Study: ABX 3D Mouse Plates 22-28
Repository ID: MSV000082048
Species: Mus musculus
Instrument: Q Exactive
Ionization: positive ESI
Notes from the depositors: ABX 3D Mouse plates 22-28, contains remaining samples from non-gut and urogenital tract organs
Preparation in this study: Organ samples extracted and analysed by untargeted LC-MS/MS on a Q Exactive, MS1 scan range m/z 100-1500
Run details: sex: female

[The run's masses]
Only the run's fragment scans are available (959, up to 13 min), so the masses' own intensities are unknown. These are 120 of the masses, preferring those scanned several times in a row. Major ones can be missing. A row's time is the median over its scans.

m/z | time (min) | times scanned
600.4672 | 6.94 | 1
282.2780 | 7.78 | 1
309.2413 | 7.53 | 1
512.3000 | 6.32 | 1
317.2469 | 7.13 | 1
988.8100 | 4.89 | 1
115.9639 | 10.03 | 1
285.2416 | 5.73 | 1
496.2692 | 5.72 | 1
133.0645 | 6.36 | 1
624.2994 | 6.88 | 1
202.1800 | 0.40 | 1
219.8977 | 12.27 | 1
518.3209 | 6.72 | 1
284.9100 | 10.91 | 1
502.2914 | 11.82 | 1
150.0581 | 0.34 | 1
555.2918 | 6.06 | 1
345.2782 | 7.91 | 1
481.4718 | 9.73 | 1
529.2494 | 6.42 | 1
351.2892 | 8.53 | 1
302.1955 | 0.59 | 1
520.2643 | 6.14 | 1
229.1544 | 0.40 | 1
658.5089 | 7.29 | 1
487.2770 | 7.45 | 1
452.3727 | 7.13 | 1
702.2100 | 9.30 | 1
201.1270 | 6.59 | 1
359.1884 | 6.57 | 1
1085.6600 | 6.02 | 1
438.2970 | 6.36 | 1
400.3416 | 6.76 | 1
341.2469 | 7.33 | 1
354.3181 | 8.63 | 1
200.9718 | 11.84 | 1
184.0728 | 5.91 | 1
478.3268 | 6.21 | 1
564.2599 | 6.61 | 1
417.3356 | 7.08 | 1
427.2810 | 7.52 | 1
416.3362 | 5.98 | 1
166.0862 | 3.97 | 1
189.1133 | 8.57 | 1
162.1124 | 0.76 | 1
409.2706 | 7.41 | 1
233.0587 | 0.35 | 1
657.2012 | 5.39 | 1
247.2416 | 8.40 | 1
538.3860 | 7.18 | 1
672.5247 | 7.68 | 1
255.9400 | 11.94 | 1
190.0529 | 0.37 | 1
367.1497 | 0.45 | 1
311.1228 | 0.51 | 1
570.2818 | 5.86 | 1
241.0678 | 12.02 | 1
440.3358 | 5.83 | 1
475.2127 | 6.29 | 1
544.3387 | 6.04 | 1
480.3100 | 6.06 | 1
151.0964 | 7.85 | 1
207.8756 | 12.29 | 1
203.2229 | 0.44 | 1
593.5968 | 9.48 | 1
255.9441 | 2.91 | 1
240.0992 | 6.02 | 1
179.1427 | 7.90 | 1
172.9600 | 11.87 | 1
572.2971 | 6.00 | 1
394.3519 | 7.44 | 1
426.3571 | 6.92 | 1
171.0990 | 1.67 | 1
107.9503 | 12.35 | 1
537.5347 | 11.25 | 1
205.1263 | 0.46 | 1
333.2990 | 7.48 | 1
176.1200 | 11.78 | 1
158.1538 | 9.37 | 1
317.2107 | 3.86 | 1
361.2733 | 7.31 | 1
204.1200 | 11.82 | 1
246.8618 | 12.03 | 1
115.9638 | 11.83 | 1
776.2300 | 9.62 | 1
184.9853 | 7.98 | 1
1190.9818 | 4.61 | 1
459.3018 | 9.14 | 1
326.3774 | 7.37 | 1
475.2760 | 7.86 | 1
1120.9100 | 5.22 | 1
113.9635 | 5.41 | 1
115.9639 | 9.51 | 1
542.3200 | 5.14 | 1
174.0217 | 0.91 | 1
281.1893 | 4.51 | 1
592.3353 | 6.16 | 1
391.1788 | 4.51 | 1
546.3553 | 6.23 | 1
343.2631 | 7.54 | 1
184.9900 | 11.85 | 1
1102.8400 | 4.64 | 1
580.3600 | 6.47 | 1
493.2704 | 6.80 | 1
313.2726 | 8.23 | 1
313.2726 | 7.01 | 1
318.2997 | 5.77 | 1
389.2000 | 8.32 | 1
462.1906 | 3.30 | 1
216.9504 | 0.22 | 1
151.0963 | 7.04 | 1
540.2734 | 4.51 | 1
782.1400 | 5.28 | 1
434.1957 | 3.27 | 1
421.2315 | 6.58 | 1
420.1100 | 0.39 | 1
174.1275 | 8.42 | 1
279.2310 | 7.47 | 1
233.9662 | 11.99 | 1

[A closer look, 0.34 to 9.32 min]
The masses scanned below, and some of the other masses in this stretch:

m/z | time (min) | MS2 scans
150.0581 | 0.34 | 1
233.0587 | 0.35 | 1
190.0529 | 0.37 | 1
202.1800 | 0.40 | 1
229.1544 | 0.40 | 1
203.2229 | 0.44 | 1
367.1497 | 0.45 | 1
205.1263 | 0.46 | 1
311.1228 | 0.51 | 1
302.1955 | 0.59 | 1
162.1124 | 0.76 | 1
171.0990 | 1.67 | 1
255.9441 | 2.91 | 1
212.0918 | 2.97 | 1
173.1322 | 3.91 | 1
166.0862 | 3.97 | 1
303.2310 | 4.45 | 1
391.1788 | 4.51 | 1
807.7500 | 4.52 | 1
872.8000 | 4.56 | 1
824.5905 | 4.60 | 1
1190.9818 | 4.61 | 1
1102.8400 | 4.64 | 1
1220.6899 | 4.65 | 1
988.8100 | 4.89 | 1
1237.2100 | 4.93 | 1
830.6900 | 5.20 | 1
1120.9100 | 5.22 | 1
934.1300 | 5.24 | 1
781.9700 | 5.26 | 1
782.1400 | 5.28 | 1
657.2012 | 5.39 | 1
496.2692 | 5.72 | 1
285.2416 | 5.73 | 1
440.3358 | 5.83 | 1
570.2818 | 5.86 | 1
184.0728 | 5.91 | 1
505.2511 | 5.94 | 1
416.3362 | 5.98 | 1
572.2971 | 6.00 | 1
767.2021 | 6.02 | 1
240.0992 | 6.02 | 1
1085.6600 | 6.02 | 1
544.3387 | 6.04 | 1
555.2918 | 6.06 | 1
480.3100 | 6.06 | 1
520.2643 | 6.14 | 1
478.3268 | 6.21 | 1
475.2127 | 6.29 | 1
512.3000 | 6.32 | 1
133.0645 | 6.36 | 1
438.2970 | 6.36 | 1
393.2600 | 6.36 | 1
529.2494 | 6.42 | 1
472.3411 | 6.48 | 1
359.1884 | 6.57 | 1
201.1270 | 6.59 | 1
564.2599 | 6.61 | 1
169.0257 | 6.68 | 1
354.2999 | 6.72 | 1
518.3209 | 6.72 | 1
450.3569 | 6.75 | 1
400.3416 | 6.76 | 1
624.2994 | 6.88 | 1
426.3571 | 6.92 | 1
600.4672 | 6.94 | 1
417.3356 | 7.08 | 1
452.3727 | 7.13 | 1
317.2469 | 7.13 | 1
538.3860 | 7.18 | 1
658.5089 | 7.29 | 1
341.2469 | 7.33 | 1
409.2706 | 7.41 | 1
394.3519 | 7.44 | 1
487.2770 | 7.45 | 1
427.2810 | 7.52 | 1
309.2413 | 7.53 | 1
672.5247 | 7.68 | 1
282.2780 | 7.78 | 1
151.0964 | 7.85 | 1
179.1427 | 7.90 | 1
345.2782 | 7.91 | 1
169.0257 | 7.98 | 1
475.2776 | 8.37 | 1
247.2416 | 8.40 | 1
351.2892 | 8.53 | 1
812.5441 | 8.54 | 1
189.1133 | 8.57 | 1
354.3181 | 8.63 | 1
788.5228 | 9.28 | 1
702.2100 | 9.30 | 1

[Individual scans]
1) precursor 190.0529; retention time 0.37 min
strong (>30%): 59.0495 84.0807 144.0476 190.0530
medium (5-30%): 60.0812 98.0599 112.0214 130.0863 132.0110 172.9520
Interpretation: Ion formula C7H12NO3S+; adduct and structure open. Confidence 0.98. Likely class: Carboxylic acids and derivatives.
Fragment ions: 59.0495: C3H7O+ (loss of C4H5NO2S) | 60.0812: C3H10N+ (loss of C4H2O3S) | 84.0807: C5H10N+ (loss of C2H2O3S) | 98.0599: C5H8NO+ (loss of C2H4O2S) | 112.0214: C5H6NS+ (loss of C2H6O3) | 130.0863: C6H12NO2+ (loss of COS) | 132.0110: C4H6NO2S+ (loss of C3H6O) | 144.0476: C6H10NOS+ (loss of CH2O2) | 190.0530: C7H12NO3S+ (precursor)

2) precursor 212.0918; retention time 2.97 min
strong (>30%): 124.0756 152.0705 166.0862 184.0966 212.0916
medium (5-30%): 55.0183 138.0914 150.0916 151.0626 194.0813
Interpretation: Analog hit: N-Benzyloxycarbonylglycine | O=C(O)CNC(=O)OCc1ccccc1 | [M+H]+ | delta +2.0157 | +H2. So [M+H]+ of C10H13NO4. The link is tentative.
Fragment ions: 124.0756: C7H10NO+ (loss of C3H4O3) | 138.0914: C8H12NO+ (loss of C2H2O3) | 150.0916: C9H12NO+ (loss of CH2O3) | 152.0705: C8H10NO2+ (loss of C2H4O2) | 166.0862: C9H12NO2+ (loss of CH2O2) | 184.0966: C9H14NO3+ (loss of CO) | 194.0813: C10H12NO3+ (loss of H2O) | 212.0916: C10H14NO4+ (precursor)

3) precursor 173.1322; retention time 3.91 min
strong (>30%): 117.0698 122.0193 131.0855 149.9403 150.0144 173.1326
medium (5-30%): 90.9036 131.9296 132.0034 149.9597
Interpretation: Tentative composition C13H17+. Much of the strong signal is not assigned to this ion.

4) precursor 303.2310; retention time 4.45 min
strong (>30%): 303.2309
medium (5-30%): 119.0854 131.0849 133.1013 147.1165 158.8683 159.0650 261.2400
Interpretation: Ion formula C20H31O2+; adduct and structure open. Confidence 1.00.
Fragment ions: 119.0854: C9H11+ (loss of C11H20O2) | 131.0849: C10H11+ (loss of C10H20O2) | 133.1013: C10H13+ (loss of C10H18O2) | 147.1165: C11H15+ (loss of C9H16O2) | 303.2309: C20H31O2+ (precursor)

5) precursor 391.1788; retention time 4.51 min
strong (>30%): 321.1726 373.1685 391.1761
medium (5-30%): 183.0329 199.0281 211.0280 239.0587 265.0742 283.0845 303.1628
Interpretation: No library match. Ranked ion formulas (unconfirmed): C18H33O5P2+ 0.29. Neutral losses: H2O to 373.1685.

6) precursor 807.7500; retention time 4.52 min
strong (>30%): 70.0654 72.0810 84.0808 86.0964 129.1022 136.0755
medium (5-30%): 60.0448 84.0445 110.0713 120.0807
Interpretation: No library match. No confident formula. By mass alone: 136.0755 C8H10NO+, 129.1022 C6H13N2O+, 120.0807 C8H10N+, 110.0713 C5H8N3+, 86.0964 C5H12N+, 84.0808 C5H10N+, 84.0445 C4H6NO+, 72.0810 C4H10N+, 70.0654 C4H8N+, 60.0448 C2H6NO+. Commonly read as 136.0755 (tyrosine immonium), 120.0807 (phenylalanine immonium), 110.0713 (histidine immonium), though other structures fit.

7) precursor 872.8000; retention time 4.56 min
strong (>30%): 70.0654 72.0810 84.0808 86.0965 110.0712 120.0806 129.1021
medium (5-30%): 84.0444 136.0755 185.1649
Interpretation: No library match. No confident formula. By mass alone: 136.0755 C8H10NO+, 129.1021 C6H13N2O+, 120.0806 C8H10N+, 110.0712 C5H8N3+, 86.0965 C5H12N+, 84.0808 C5H10N+, 84.0444 C4H6NO+, 72.0810 C4H10N+, 70.0654 C4H8N+. Commonly read as 120.0806 (phenylalanine immonium), 110.0712 (histidine immonium), 86.0965 (leucine or isoleucine immonium), though other structures fit.

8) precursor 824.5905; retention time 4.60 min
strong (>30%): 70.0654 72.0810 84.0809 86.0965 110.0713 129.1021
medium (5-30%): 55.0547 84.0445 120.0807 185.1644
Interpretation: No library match. No confident formula. By mass alone: 129.1021 C6H13N2O+, 120.0807 C8H10N+, 110.0713 C5H8N3+, 86.0965 C5H12N+, 84.0809 C5H10N+, 84.0445 C4H6NO+, 72.0810 C4H10N+, 70.0654 C4H8N+, 55.0547 C4H7+. Commonly read as 120.0807 (phenylalanine immonium), 110.0713 (histidine immonium), 86.0965 (leucine or isoleucine immonium), though other structures fit.

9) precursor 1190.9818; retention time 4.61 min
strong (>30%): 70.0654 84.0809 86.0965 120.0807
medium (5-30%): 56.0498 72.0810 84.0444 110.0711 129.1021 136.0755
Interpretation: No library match. No confident formula. By mass alone: 136.0755 C8H10NO+, 129.1021 C6H13N2O+, 120.0807 C8H10N+, 110.0711 C5H8N3+, 86.0965 C5H12N+, 84.0809 C5H10N+, 84.0444 C4H6NO+, 72.0810 C4H10N+, 70.0654 C4H8N+, 56.0498 C3H6N+. Commonly read as 120.0807 (phenylalanine immonium), 110.0711 (histidine immonium), 86.0965 (leucine or isoleucine immonium), though other structures fit.

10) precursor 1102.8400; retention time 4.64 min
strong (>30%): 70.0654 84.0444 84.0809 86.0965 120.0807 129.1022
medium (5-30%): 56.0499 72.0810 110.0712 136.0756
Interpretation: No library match. No confident formula. By mass alone: 136.0756 C8H10NO+, 129.1022 C6H13N2O+, 120.0807 C8H10N+, 110.0712 C5H8N3+, 86.0965 C5H12N+, 84.0809 C5H10N+, 84.0444 C4H6NO+, 72.0810 C4H10N+, 70.0654 C4H8N+, 56.0499 C3H6N+. Commonly read as 136.0756 (tyrosine immonium), 120.0807 (phenylalanine immonium), 110.0712 (histidine immonium), though other structures fit.

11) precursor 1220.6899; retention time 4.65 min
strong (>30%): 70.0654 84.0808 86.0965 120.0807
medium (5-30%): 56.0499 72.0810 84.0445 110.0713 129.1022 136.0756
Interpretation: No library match. No confident formula. By mass alone: 136.0756 C8H10NO+, 129.1022 C6H13N2O+, 120.0807 C8H10N+, 110.0713 C5H8N3+, 86.0965 C5H12N+, 84.0808 C5H10N+, 84.0445 C4H6NO+, 72.0810 C4H10N+, 70.0654 C4H8N+, 56.0499 C3H6N+. Commonly read as 120.0807 (phenylalanine immonium), 110.0713 (histidine immonium), 86.0965 (leucine or isoleucine immonium), though other structures fit.

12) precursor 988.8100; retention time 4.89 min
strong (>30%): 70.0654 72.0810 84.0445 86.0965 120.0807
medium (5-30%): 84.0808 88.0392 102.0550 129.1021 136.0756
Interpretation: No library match. No confident formula. By mass alone: 136.0756 C8H10NO+, 129.1021 C6H13N2O+, 120.0807 C8H10N+, 102.0550 C4H8NO2+, 88.0392 C3H6NO2+, 86.0965 C5H12N+, 84.0808 C5H10N+, 84.0445 C4H6NO+, 72.0810 C4H10N+, 70.0654 C4H8N+. Commonly read as 136.0756 (tyrosine immonium), 120.0807 (phenylalanine immonium), 86.0965 (leucine or isoleucine immonium), though other structures fit.

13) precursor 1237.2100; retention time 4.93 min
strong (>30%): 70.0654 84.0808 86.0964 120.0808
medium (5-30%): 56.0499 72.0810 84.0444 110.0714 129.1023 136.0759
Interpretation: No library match. No confident formula. By mass alone: 136.0759 C8H10NO+, 129.1023 C6H13N2O+, 120.0808 C8H10N+, 110.0714 C5H8N3+, 86.0964 C5H12N+, 84.0808 C5H10N+, 84.0444 C4H6NO+, 72.0810 C4H10N+, 70.0654 C4H8N+, 56.0499 C3H6N+. Commonly read as 120.0808 (phenylalanine immonium), 86.0964 (leucine or isoleucine immonium), 84.0808 (lysine or pipecolate immonium), though other structures fit.

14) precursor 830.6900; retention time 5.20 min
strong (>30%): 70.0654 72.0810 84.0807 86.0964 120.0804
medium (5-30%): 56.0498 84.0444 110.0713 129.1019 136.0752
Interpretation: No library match. No confident formula. By mass alone: 129.1019 C6H13N2O+, 120.0804 C8H10N+, 110.0713 C5H8N3+, 86.0964 C5H12N+, 84.0807 C5H10N+, 84.0444 C4H6NO+, 72.0810 C4H10N+, 70.0654 C4H8N+, 56.0498 C3H6N+. Commonly read as 120.0804 (phenylalanine immonium), 110.0713 (histidine immonium), 86.0964 (leucine or isoleucine immonium), though other structures fit.

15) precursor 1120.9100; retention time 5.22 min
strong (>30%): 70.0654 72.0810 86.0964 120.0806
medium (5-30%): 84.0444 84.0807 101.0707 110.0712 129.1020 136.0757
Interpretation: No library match. No confident formula. By mass alone: 136.0757 C8H10NO+, 129.1020 C6H13N2O+, 120.0806 C8H10N+, 110.0712 C5H8N3+, 101.0707 C4H9N2O+, 86.0964 C5H12N+, 84.0807 C5H10N+, 84.0444 C4H6NO+, 72.0810 C4H10N+, 70.0654 C4H8N+. Commonly read as 136.0757 (tyrosine immonium), 120.0806 (phenylalanine immonium), 110.0712 (histidine immonium), though other structures fit.

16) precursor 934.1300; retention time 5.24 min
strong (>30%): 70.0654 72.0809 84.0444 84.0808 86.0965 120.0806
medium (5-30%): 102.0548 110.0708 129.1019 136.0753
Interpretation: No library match. No confident formula. By mass alone: 136.0753 C8H10NO+, 129.1019 C6H13N2O+, 120.0806 C8H10N+, 110.0708 C5H8N3+, 102.0548 C4H8NO2+, 86.0965 C5H12N+, 84.0808 C5H10N+, 84.0444 C4H6NO+, 72.0809 C4H10N+, 70.0654 C4H8N+. Commonly read as 136.0753 (tyrosine immonium), 120.0806 (phenylalanine immonium), 110.0708 (histidine immonium), though other structures fit.

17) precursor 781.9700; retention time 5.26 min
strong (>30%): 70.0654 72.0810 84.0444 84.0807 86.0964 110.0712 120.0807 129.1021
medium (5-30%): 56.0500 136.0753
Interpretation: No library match. No confident formula. By mass alone: 129.1021 C6H13N2O+, 120.0807 C8H10N+, 110.0712 C5H8N3+, 86.0964 C5H12N+, 84.0807 C5H10N+, 84.0444 C4H6NO+, 72.0810 C4H10N+, 70.0654 C4H8N+, 56.0500 C3H6N+. Commonly read as 120.0807 (phenylalanine immonium), 110.0712 (histidine immonium), 86.0964 (leucine or isoleucine immonium), though other structures fit.

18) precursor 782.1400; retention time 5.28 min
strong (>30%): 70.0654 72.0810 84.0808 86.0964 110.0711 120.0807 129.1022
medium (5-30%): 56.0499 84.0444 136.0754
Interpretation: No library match. No confident formula. By mass alone: 136.0754 C8H10NO+, 129.1022 C6H13N2O+, 120.0807 C8H10N+, 110.0711 C5H8N3+, 86.0964 C5H12N+, 84.0808 C5H10N+, 84.0444 C4H6NO+, 72.0810 C4H10N+, 70.0654 C4H8N+, 56.0499 C3H6N+. Commonly read as 120.0807 (phenylalanine immonium), 110.0711 (histidine immonium), 86.0964 (leucine or isoleucine immonium), though other structures fit.

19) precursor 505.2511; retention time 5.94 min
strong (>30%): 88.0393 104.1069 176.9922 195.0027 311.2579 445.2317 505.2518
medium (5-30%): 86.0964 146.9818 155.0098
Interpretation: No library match. No confident formula. Neutral losses: C2H4O2 to 445.2317. By mass alone: 104.1069 C5H14NO+, 88.0393 C3H6NO2+, 86.0964 C5H12N+. Commonly read as 104.1069 (choline), 86.0964 (leucine or isoleucine immonium), though other structures fit.

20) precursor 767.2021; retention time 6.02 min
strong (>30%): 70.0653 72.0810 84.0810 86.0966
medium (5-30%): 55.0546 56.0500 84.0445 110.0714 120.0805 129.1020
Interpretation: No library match. No confident formula. By mass alone: 129.1020 C6H13N2O+, 120.0805 C8H10N+, 110.0714 C5H8N3+, 86.0966 C5H12N+, 84.0810 C5H10N+, 84.0445 C4H6NO+, 72.0810 C4H10N+, 70.0653 C4H8N+, 56.0500 C3H6N+, 55.0546 C4H7+. Commonly read as 86.0966 (leucine or isoleucine immonium), 84.0810 (lysine or pipecolate immonium), 84.0445 (glutamate or glutamine fragment), though other structures fit.

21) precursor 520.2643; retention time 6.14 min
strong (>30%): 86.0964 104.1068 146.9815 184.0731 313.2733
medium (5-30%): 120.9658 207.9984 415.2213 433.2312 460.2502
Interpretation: Ion formula C22H44NNaO9P+; adduct and structure open. Confidence 0.91. Likely class: Glycerophospholipids.
Fragment ions: 86.0964: C5H12N+ | 104.1068: C5H14NO+ | 146.9815: C2H5NaO4P+ | 207.9984: C3H8NNaO6P+ | 313.2733: C19H37O3+ | 415.2213: C19H37NaO6P+ (loss of C3H7NO3) | 433.2312: C19H39NaO7P+ (loss of C3H5NO2)

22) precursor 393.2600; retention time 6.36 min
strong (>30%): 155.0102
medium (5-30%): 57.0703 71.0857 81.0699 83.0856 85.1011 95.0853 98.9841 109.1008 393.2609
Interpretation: Ion formula C21H38NaO5+; adduct and structure open. Another ion of the same compound would help confirm this. Confidence 0.93.
Fragment ions: 57.0703: C4H9+ | 71.0857: C5H11+ | 81.0699: C6H9+ | 83.0856: C6H11+ | 85.1011: C6H13+ | 95.0853: C7H11+ | 109.1008: C8H13+ | 393.2609: C21H38NaO5+ (precursor)

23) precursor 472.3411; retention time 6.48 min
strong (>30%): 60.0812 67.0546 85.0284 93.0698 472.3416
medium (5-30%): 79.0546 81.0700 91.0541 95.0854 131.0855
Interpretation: Tentative: CAR 22:6 (C29H46NO4, [M]+). Class: acylcarnitine.
Fragment ions: 79.0546: C6H7+ | 81.0700: C6H9+ | 85.0284: C4H5O2+ | 91.0541: C7H7+ | 93.0698: C7H9+ | 95.0854: C7H11+ | 131.0855: C10H11+ | 472.3416: C29H46NO4+ (precursor)

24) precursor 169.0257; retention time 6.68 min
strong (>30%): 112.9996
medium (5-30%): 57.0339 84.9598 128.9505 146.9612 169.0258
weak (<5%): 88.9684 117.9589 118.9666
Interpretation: Ion C4H10O5P+, likely [M+H]+ of C4H9O5P; structure open. Confidence 0.91. Likely class: Organic phosphoric acids and derivatives.
Structure candidates for C4H9O5P [M+H]+, most likely first: methyl oxiran-2-ylmethyl hydrogen phosphate, COP(=O)(O)OCC1CO1 13% | COP1(=O)OCC(O)CO1 3% | not listed 84%
Fragment ions: 57.0339: C3H5O+ (loss of CH5O4P) | 112.9996: CH6O4P+ (loss of C3H4O) | 169.0258: C4H10O5P+ (precursor)

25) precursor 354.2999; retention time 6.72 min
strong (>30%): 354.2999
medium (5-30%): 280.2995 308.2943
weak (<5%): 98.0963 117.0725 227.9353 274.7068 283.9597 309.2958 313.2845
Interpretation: Ion C21H40NO3+, likely [M+H]+ of C21H39NO3; structure open. Confidence 0.89.
Fragment ions: 98.0963: C6H12N+ | 280.2995: C19H38N+ (loss of C2H2O3) | 308.2943: C20H38NO+ (loss of CH2O2) | 354.2999: C21H40NO3+ (precursor)

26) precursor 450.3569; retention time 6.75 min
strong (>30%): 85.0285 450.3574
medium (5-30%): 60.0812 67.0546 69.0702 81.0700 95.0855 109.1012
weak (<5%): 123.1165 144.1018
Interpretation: CAR 20:3, C27H47NO4, [M+H]+; acylcarnitine by its class-specific fragments.
Fragment ions: 60.0812: C3H10N+ | 67.0546: C5H7+ | 69.0702: C5H9+ | 81.0700: C6H9+ | 85.0285: C4H5O2+ | 95.0855: C7H11+ | 109.1012: C8H13+ | 144.1018: C7H14NO2+ | 450.3574: C27H48NO4+ (precursor)

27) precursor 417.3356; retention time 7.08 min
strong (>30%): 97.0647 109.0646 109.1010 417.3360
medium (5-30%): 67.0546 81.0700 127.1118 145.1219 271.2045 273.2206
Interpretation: Ion formula C27H45O3+; adduct and structure open. Confidence 1.00.
Fragment ions: 67.0546: C5H7+ | 81.0700: C6H9+ | 97.0647: C6H9O+ | 109.0646: C7H9O+ | 109.1010: C8H13+ | 127.1118: C8H15O+ | 145.1219: C8H17O2+ | 271.2045: C19H27O+ (loss of C8H18O2) | 273.2206: C19H29O+ (loss of C8H16O2) | 417.3360: C27H45O3+ (precursor)

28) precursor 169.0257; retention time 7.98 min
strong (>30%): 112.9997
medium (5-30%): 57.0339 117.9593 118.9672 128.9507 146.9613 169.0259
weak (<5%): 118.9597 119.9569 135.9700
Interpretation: Ion C4H10O5P+, likely [M+H]+ of C4H9O5P; structure open. Confidence 0.91. Likely class: Organic phosphoric acids and derivatives.
Structure candidates for C4H9O5P [M+H]+, most likely first: methyl oxiran-2-ylmethyl hydrogen phosphate, COP(=O)(O)OCC1CO1 13% | COP1(=O)OCC(O)CO1 3% | not listed 84%
Fragment ions: 57.0339: C3H5O+ (loss of CH5O4P) | 112.9997: CH6O4P+ (loss of C3H4O) | 169.0259: C4H10O5P+ (precursor)

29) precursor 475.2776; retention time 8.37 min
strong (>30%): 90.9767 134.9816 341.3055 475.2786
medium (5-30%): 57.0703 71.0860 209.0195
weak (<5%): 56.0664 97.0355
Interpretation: Ion C22H45NaO7P+, likely [M+Na]+ of C22H45O7P; structure open. Confidence 0.96. Likely class: Glycerophospholipids.
Structure candidates for C22H45O7P [M+Na]+, most likely first: CCCCCCCCCCCCCCCCCC(=O)OCC(O)COP(=O)(O)OC 60% | CCCCCCCCCCCCCCCCCC(=O)OC(CO)COP(=O)(O)OC (in silico) 3% | not listed 37%
Fragment ions: 57.0703: C4H9+ | 71.0860: C5H11+ | 134.9816: CH5NaO4P+ | 341.3055: C21H41O3+ (loss of CH4NaO4P) | 475.2786: C22H45NaO7P+ (precursor)

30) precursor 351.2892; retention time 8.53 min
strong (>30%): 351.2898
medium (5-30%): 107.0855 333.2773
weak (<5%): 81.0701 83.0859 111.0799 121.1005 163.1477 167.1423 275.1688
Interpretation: Tentative composition C22H39O3+. Confidence 0.86.
Structure candidates, most likely first: 3,4-Dimethyl-5-pentyl-2-furanundecanoic acid, CCCCCc1oc(CCCCCCCCCCC(=O)O)c(C)c1C as [M+H]+ 24% | 3-hydroxy undecanoic acid-C11:1, C=CCCCCCCCCC(=O)OC(CCCCCCCC)CC(=O)O as [M+H-H2O]+ 13% | not listed 63%
Fragment ions: 81.0701: C6H9+ | 83.0859: C6H11+ | 107.0855: C8H11+ | 111.0799: C7H11O+ | 121.1005: C9H13+ | 163.1477: C12H19+ (loss of C10H20O3) | 167.1423: C11H19O+ (loss of C11H20O2) | 333.2773: C22H37O2+ (loss of H2O) | 351.2898: C22H39O3+ (precursor)

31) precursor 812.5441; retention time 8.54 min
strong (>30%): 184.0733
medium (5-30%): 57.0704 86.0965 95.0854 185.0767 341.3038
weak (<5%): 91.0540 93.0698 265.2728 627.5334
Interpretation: [M+H]+ of PS 38:4, C44H78NO10P. Confidence 0.91.
Fragment ions: 57.0704: C4H9+ | 86.0965: C5H12N+ | 95.0854: C7H11+ | 184.0733: C5H15NO4P+ | 341.3038: C21H41O3+ | 627.5334: C41H71O4+ (loss of C3H8NO6P)

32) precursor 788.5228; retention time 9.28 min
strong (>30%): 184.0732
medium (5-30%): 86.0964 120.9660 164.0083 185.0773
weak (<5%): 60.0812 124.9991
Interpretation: The ion is best explained as C45H75NO8P+.
Fragment ions: 86.0964: C5H12N+ | 184.0732: C5H15NO4P+

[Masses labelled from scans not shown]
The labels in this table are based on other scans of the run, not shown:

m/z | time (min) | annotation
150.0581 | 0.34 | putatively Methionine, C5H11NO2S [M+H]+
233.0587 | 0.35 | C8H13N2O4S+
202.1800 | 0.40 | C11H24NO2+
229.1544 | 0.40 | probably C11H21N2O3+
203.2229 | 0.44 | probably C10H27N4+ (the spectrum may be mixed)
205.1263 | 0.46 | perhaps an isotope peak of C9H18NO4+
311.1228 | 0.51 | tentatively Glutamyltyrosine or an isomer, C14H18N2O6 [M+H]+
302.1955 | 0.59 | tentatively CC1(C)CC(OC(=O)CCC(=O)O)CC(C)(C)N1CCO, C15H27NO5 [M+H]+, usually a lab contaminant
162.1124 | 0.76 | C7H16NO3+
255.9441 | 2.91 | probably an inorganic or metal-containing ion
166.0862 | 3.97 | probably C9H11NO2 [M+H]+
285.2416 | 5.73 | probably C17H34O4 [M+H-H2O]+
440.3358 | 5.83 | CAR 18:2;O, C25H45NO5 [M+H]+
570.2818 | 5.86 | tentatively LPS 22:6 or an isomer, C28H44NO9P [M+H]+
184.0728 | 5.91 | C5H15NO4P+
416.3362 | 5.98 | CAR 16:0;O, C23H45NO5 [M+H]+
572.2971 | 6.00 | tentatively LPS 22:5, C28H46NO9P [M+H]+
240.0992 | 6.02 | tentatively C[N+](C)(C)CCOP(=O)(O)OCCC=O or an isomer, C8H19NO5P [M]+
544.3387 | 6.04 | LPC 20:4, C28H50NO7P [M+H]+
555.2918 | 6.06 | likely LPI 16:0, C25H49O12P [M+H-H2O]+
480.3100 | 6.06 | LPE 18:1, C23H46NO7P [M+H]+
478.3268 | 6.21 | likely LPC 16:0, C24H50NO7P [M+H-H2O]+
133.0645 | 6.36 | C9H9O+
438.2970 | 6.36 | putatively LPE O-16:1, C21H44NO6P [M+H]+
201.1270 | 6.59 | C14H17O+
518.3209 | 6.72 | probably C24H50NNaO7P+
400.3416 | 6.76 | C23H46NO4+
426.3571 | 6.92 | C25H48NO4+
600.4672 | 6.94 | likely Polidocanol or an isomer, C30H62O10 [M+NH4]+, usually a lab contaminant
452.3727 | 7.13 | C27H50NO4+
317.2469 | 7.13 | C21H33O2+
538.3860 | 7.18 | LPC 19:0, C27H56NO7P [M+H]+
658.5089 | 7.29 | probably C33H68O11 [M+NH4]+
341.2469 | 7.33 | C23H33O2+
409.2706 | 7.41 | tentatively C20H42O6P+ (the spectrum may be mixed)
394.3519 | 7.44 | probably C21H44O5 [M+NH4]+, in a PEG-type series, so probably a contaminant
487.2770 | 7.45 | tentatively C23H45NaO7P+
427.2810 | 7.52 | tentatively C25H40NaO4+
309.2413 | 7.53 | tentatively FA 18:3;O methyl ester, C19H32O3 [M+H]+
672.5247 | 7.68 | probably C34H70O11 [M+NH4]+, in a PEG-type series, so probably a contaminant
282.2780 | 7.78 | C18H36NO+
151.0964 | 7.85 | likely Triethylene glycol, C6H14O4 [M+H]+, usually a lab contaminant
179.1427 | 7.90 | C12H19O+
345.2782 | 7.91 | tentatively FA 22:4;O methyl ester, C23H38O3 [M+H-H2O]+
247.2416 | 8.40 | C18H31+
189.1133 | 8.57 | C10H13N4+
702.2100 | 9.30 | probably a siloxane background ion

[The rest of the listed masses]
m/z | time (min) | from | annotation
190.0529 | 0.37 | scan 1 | C7H12NO3S+
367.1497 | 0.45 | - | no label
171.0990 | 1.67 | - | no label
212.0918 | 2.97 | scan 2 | probably C10H13NO4 [M+H]+
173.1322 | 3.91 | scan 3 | tentatively C13H17+ (the spectrum may be mixed)
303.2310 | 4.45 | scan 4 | C20H31O2+
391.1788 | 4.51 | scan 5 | no label
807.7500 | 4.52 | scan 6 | no label
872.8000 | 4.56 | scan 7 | no label
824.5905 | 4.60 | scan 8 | no label
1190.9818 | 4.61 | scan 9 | no label
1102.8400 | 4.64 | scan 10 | no label
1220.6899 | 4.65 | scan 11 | no label
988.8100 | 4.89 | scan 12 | no label
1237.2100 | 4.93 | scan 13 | no label
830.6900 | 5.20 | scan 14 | no label
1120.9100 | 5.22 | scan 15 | no label
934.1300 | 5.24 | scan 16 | no label
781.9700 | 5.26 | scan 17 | no label
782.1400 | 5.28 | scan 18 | no label
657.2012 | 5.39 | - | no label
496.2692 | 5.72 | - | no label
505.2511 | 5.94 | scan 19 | no label
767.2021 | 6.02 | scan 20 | no label
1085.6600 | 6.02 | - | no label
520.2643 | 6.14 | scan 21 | C22H44NNaO9P+
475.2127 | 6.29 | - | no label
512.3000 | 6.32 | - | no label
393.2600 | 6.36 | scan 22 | probably C21H38NaO5+
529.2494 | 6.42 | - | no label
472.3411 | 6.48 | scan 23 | tentatively CAR 22:6 or an isomer, C29H46NO4 [M]+
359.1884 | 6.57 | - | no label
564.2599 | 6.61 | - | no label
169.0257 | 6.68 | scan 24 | probably C4H9O5P [M+H]+
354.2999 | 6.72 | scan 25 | probably C21H39NO3 [M+H]+
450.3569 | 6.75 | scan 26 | CAR 20:3, C27H47NO4 [M+H]+
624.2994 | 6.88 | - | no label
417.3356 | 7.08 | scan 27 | C27H45O3+
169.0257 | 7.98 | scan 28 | probably C4H9O5P [M+H]+
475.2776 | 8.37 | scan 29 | probably C22H45O7P [M+Na]+
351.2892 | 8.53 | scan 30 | tentatively C22H39O3+
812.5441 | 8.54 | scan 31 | PS 38:4, C44H78NO10P [M+H]+
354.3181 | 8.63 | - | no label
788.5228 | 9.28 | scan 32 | C45H75NO8P+